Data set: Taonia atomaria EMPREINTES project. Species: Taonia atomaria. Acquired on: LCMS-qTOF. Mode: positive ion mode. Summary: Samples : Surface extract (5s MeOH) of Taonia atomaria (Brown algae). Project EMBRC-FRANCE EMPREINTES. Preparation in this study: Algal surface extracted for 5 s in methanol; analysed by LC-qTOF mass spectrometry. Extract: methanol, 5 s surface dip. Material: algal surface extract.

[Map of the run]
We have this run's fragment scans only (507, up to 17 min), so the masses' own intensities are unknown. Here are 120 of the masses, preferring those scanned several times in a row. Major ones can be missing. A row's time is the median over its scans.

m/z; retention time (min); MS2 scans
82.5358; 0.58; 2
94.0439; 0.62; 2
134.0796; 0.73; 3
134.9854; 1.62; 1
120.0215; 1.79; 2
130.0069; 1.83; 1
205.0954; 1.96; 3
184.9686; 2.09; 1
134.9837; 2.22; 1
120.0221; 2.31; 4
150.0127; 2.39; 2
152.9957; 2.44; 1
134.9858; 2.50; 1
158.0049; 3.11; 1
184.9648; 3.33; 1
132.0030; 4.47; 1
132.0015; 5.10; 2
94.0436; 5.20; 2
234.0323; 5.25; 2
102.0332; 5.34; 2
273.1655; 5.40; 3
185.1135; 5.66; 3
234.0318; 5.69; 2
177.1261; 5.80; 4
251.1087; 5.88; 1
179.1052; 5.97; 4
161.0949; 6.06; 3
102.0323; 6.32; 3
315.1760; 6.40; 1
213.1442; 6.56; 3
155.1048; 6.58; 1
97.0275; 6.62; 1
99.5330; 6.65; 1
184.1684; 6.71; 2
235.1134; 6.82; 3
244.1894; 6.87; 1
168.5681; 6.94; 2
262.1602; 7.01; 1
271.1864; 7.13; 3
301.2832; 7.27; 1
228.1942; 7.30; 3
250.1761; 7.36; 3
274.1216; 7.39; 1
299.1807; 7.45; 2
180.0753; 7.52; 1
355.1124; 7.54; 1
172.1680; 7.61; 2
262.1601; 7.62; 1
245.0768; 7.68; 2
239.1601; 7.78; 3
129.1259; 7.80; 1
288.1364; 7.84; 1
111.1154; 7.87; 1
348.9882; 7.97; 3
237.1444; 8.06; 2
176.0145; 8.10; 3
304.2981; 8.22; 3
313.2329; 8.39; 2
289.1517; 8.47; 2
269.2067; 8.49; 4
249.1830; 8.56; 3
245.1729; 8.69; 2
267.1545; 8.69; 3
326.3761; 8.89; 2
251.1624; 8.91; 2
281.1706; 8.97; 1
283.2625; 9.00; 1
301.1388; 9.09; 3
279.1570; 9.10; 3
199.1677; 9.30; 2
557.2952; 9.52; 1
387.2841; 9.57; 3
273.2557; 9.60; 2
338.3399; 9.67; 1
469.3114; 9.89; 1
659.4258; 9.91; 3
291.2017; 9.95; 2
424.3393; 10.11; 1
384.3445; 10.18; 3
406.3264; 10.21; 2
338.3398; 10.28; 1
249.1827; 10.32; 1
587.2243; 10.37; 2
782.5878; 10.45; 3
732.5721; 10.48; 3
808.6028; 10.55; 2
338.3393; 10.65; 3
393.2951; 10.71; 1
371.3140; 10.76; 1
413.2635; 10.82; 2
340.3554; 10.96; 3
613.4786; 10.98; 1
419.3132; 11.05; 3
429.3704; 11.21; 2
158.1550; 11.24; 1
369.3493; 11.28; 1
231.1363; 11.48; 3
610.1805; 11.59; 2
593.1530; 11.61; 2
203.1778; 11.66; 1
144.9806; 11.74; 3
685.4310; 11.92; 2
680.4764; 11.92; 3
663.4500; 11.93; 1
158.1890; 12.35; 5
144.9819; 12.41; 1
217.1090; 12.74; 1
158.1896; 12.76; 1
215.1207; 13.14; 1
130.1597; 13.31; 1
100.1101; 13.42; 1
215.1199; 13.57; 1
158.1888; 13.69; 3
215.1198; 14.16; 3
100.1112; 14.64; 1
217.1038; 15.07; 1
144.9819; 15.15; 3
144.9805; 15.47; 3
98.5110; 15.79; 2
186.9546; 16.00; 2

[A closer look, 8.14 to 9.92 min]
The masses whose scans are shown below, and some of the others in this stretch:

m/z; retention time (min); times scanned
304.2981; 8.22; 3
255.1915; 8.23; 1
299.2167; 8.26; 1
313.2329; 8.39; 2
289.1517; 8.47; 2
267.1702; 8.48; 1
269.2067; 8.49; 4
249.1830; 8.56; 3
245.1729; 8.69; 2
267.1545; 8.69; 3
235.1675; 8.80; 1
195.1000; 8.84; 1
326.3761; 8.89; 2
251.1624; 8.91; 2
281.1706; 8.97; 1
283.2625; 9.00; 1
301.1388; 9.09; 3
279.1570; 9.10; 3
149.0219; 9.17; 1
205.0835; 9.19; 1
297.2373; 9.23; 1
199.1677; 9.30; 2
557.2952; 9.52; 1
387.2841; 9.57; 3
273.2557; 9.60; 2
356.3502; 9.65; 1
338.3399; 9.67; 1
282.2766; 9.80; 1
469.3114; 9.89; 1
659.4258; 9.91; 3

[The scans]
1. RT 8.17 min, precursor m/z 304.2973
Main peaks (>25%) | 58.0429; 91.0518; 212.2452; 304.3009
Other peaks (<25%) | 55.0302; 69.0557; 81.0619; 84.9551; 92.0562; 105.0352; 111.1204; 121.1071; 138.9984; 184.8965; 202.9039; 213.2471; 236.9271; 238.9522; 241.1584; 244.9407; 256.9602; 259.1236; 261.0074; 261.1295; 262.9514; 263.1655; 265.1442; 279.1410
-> Best ion formula, uncertain: C21H38N+. This scan alone may not settle the call. Much of the strong signal is not assigned to this ion.

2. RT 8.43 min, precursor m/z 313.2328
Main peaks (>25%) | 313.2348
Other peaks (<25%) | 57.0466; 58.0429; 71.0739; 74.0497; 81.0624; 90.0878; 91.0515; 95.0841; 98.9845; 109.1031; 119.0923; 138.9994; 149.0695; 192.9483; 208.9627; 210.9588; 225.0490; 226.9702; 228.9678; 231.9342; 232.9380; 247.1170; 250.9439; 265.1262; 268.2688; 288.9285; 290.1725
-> No annotation.

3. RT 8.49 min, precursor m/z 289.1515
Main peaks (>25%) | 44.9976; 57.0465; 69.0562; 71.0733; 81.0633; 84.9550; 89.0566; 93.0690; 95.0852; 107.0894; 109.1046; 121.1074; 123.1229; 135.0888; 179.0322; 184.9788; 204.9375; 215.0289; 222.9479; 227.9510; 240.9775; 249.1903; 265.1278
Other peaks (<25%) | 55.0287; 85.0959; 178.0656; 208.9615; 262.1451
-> The ion is C12H27NaO4P+. This ion alone may not settle the call. Much of the strong signal is not assigned to this ion.

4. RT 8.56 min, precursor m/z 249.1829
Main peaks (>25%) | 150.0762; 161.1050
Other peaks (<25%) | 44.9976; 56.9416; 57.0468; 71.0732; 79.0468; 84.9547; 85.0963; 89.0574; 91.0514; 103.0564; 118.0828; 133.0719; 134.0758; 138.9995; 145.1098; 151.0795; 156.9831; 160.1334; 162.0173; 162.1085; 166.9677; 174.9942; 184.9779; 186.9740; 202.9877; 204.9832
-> Best ion formula, uncertain: C16H25O2+. This scan alone may not settle the call. Much of the strong signal is not assigned to this ion.

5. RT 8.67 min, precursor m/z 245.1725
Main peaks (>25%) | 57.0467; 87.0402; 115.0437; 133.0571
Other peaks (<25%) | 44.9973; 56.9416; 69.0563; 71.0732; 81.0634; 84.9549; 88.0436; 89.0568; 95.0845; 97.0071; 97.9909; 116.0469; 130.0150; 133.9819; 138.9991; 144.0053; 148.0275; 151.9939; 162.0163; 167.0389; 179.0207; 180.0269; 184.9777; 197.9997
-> Best ion formula, uncertain: C13H25O4+. Much of the strong signal is not assigned to this ion.

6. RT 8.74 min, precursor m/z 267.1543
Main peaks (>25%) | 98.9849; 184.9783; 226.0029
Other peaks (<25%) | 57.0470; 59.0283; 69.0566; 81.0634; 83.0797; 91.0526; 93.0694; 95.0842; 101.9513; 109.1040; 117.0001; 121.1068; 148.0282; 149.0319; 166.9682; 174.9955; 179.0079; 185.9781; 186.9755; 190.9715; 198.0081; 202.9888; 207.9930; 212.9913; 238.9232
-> Best ion formula, uncertain: C13H24NaO4+. This ion alone may not settle the call. Much of the strong signal is not assigned to this ion.

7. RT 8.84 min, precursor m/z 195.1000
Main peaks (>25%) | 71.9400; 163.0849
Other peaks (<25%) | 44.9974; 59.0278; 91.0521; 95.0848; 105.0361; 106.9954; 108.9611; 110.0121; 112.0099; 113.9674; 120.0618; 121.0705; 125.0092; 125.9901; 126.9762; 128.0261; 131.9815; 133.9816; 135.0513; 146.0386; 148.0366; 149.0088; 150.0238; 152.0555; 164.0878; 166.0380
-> The ion is C11H15O3+. This scan alone may not settle the call. Much of the strong signal is not assigned to this ion.

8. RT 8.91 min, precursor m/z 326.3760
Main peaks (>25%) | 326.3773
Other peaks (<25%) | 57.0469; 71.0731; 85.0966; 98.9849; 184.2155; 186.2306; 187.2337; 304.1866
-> The ion is C22H48N+. This scan alone may not settle the call.

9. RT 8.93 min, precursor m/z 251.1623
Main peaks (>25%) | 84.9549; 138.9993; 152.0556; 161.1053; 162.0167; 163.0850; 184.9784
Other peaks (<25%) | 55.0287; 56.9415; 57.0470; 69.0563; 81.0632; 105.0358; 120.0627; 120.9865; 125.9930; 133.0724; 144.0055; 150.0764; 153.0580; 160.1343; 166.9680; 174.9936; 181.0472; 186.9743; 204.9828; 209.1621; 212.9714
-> By mass alone: 160.1343 C8H18NO2+.

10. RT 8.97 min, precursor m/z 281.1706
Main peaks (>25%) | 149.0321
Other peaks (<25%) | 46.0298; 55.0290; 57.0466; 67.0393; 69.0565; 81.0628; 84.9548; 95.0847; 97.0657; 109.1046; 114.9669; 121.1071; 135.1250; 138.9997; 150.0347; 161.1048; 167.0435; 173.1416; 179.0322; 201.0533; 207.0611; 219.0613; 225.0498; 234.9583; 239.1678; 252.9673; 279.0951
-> Best ion formula, uncertain: C14H26NaO4+. This ion alone may not settle the call. Much of the strong signal is not assigned to this ion.

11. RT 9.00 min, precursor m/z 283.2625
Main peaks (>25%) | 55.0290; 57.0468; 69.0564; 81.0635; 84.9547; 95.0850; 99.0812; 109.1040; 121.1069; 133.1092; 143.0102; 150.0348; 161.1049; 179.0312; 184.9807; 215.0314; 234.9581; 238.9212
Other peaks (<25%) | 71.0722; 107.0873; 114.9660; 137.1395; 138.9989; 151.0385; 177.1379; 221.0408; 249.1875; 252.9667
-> Fragment formulas: 99.0812 C6H11O+, 95.0850 C7H11+. Best ion formula, uncertain: C18H35O2+. Much of the strong signal is not assigned to this ion.

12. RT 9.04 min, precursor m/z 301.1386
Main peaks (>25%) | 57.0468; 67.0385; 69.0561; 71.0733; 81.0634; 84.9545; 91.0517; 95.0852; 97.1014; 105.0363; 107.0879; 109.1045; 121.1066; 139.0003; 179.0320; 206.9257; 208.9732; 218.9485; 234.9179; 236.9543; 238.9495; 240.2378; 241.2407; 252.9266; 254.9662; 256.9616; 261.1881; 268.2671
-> Best ion formula, uncertain: C16H22NaO4+. This scan alone may not settle the call. Much of the strong signal is not assigned to this ion.

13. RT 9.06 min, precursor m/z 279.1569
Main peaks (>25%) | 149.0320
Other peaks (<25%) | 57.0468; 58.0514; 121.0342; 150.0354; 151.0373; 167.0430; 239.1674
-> The ion is C16H23O4+. This scan alone may not settle the call. Much of the strong signal is not assigned to this ion.

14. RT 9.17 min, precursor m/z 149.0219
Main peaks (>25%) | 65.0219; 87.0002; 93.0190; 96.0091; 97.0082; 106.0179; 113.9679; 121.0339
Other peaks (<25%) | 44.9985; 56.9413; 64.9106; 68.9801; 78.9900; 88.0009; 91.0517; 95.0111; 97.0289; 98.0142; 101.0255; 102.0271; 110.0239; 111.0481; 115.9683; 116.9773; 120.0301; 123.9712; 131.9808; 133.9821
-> Best ion formula, uncertain: C8H5O3+. This scan alone may not settle the call. Much of the strong signal is not assigned to this ion.

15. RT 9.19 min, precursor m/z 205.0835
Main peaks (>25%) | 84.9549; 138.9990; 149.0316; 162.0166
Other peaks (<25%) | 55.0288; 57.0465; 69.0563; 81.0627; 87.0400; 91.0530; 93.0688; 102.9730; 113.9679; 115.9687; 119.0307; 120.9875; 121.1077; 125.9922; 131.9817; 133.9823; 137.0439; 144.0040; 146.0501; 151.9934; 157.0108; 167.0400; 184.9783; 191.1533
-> Best ion formula, uncertain: C12H13O3+. This scan alone may not settle the call. Much of the strong signal is not assigned to this ion.

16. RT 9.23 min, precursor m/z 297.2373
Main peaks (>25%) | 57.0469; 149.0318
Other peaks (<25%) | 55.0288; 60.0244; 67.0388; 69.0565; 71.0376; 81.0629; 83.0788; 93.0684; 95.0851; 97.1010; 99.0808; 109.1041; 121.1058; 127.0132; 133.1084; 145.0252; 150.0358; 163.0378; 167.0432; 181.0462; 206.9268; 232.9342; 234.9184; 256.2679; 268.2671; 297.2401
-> By mass alone: 97.1010 C7H13+, 55.0288 C2H3N2+.

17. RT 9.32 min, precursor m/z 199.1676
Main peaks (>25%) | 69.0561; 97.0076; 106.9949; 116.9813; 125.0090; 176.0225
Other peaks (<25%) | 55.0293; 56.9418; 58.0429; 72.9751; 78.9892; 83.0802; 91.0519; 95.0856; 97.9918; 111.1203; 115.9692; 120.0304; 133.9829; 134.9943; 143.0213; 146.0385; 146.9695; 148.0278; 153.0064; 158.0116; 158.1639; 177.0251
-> Best ion formula, uncertain: C12H23O2+. This scan alone may not settle the call. Much of the strong signal is not assigned to this ion.

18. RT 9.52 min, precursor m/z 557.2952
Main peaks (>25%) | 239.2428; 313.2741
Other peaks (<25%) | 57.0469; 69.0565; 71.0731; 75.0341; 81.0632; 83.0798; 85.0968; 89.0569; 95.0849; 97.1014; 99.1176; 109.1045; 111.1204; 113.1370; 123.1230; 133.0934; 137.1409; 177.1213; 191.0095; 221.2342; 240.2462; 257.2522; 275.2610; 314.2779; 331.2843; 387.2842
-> The ion is C25H49O11S+. This scan alone may not settle the call.

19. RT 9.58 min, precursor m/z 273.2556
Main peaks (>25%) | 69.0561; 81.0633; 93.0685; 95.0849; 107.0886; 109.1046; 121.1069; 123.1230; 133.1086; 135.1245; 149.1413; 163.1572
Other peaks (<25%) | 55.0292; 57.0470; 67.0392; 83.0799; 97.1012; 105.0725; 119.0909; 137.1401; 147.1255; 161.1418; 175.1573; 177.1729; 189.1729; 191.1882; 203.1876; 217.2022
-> Best ion formula, uncertain: C20H33+. Much of the strong signal is not assigned to this ion.

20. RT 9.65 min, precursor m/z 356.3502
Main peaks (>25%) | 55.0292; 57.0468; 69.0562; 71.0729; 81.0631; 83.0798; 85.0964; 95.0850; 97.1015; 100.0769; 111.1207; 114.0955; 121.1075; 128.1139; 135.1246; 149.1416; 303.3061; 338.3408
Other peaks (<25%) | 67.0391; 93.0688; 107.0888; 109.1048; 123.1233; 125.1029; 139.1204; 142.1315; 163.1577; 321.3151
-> Precursor loses H2O to 338.3408, H2O + NH3 to 321.3151. C22H46NO2+; most likely C22H45NO2 as [M+H]+. No structure assigned. Much of the strong signal is not assigned to this ion.

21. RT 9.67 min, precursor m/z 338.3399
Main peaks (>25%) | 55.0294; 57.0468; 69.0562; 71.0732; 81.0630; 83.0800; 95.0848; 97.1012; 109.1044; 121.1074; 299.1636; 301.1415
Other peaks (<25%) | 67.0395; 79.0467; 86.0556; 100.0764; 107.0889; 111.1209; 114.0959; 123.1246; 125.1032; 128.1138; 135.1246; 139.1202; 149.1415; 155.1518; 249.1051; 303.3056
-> Comes out with scan 20, and the two masses fit one molecule, C22H45NO2, as [M+H]+ there and [M+H-H2O]+ here. That would make the ion C22H44NO+.

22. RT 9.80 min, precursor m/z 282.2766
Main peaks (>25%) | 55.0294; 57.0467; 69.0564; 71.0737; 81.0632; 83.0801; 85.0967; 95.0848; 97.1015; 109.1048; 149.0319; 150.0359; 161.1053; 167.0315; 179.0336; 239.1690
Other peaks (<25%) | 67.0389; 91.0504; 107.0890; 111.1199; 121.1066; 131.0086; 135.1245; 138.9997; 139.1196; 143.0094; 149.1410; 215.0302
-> Best ion formula, uncertain: C18H36NO+. This scan alone may not settle the call. Much of the strong signal is not assigned to this ion.

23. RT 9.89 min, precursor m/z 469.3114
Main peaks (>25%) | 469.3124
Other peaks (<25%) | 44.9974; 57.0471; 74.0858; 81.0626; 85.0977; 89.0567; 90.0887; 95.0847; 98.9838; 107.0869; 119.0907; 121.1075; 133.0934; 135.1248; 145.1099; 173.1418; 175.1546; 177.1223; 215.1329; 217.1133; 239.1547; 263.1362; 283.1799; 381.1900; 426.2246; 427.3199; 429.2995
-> By mass alone: 107.0869 C8H11+.

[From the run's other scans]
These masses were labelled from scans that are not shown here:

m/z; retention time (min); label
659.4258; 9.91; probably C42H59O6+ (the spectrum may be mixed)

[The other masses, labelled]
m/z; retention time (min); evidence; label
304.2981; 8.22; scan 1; tentatively C21H38N+ (the spectrum may be mixed)
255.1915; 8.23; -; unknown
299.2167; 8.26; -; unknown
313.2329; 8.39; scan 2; unknown
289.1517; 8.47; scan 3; probably C12H27NaO4P+ (the spectrum may be mixed)
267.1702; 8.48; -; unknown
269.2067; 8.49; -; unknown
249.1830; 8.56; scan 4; tentatively C16H25O2+ (the spectrum may be mixed)
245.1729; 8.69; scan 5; tentatively C13H25O4+ (the spectrum may be mixed)
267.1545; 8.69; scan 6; tentatively C13H24NaO4+ (the spectrum may be mixed)
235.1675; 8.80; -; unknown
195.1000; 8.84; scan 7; probably C11H15O3+ (the spectrum may be mixed)
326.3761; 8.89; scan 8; probably C22H48N+
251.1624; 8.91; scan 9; unknown
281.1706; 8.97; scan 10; tentatively C14H26NaO4+ (the spectrum may be mixed)
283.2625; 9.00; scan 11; tentatively C18H35O2+ (the spectrum may be mixed)
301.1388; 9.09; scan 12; tentatively C16H22NaO4+ (the spectrum may be mixed)
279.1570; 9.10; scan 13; probably C16H23O4+ (the spectrum may be mixed)
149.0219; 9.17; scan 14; tentatively C8H5O3+ (the spectrum may be mixed)
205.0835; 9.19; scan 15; tentatively C12H13O3+ (the spectrum may be mixed)
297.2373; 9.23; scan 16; unknown
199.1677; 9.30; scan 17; tentatively C12H23O2+ (the spectrum may be mixed)
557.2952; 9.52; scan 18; probably C25H49O11S+
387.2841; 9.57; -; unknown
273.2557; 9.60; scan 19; tentatively C20H33+ (the spectrum may be mixed)
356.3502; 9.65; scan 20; probably C22H45NO2 [M+H]+ (the spectrum may be mixed)
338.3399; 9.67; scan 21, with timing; probably [M+H-H2O]+ of the molecule that gives 356.3502 (C22H45NO2)
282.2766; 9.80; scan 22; tentatively C18H36NO+ (the spectrum may be mixed)
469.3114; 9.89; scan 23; unknown

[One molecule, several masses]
- At 9.65 min, 2 masses probably come from one molecule, C22H45NO2: 356.3502 [M+H]+ and 338.3399 [M+H-H2O]+.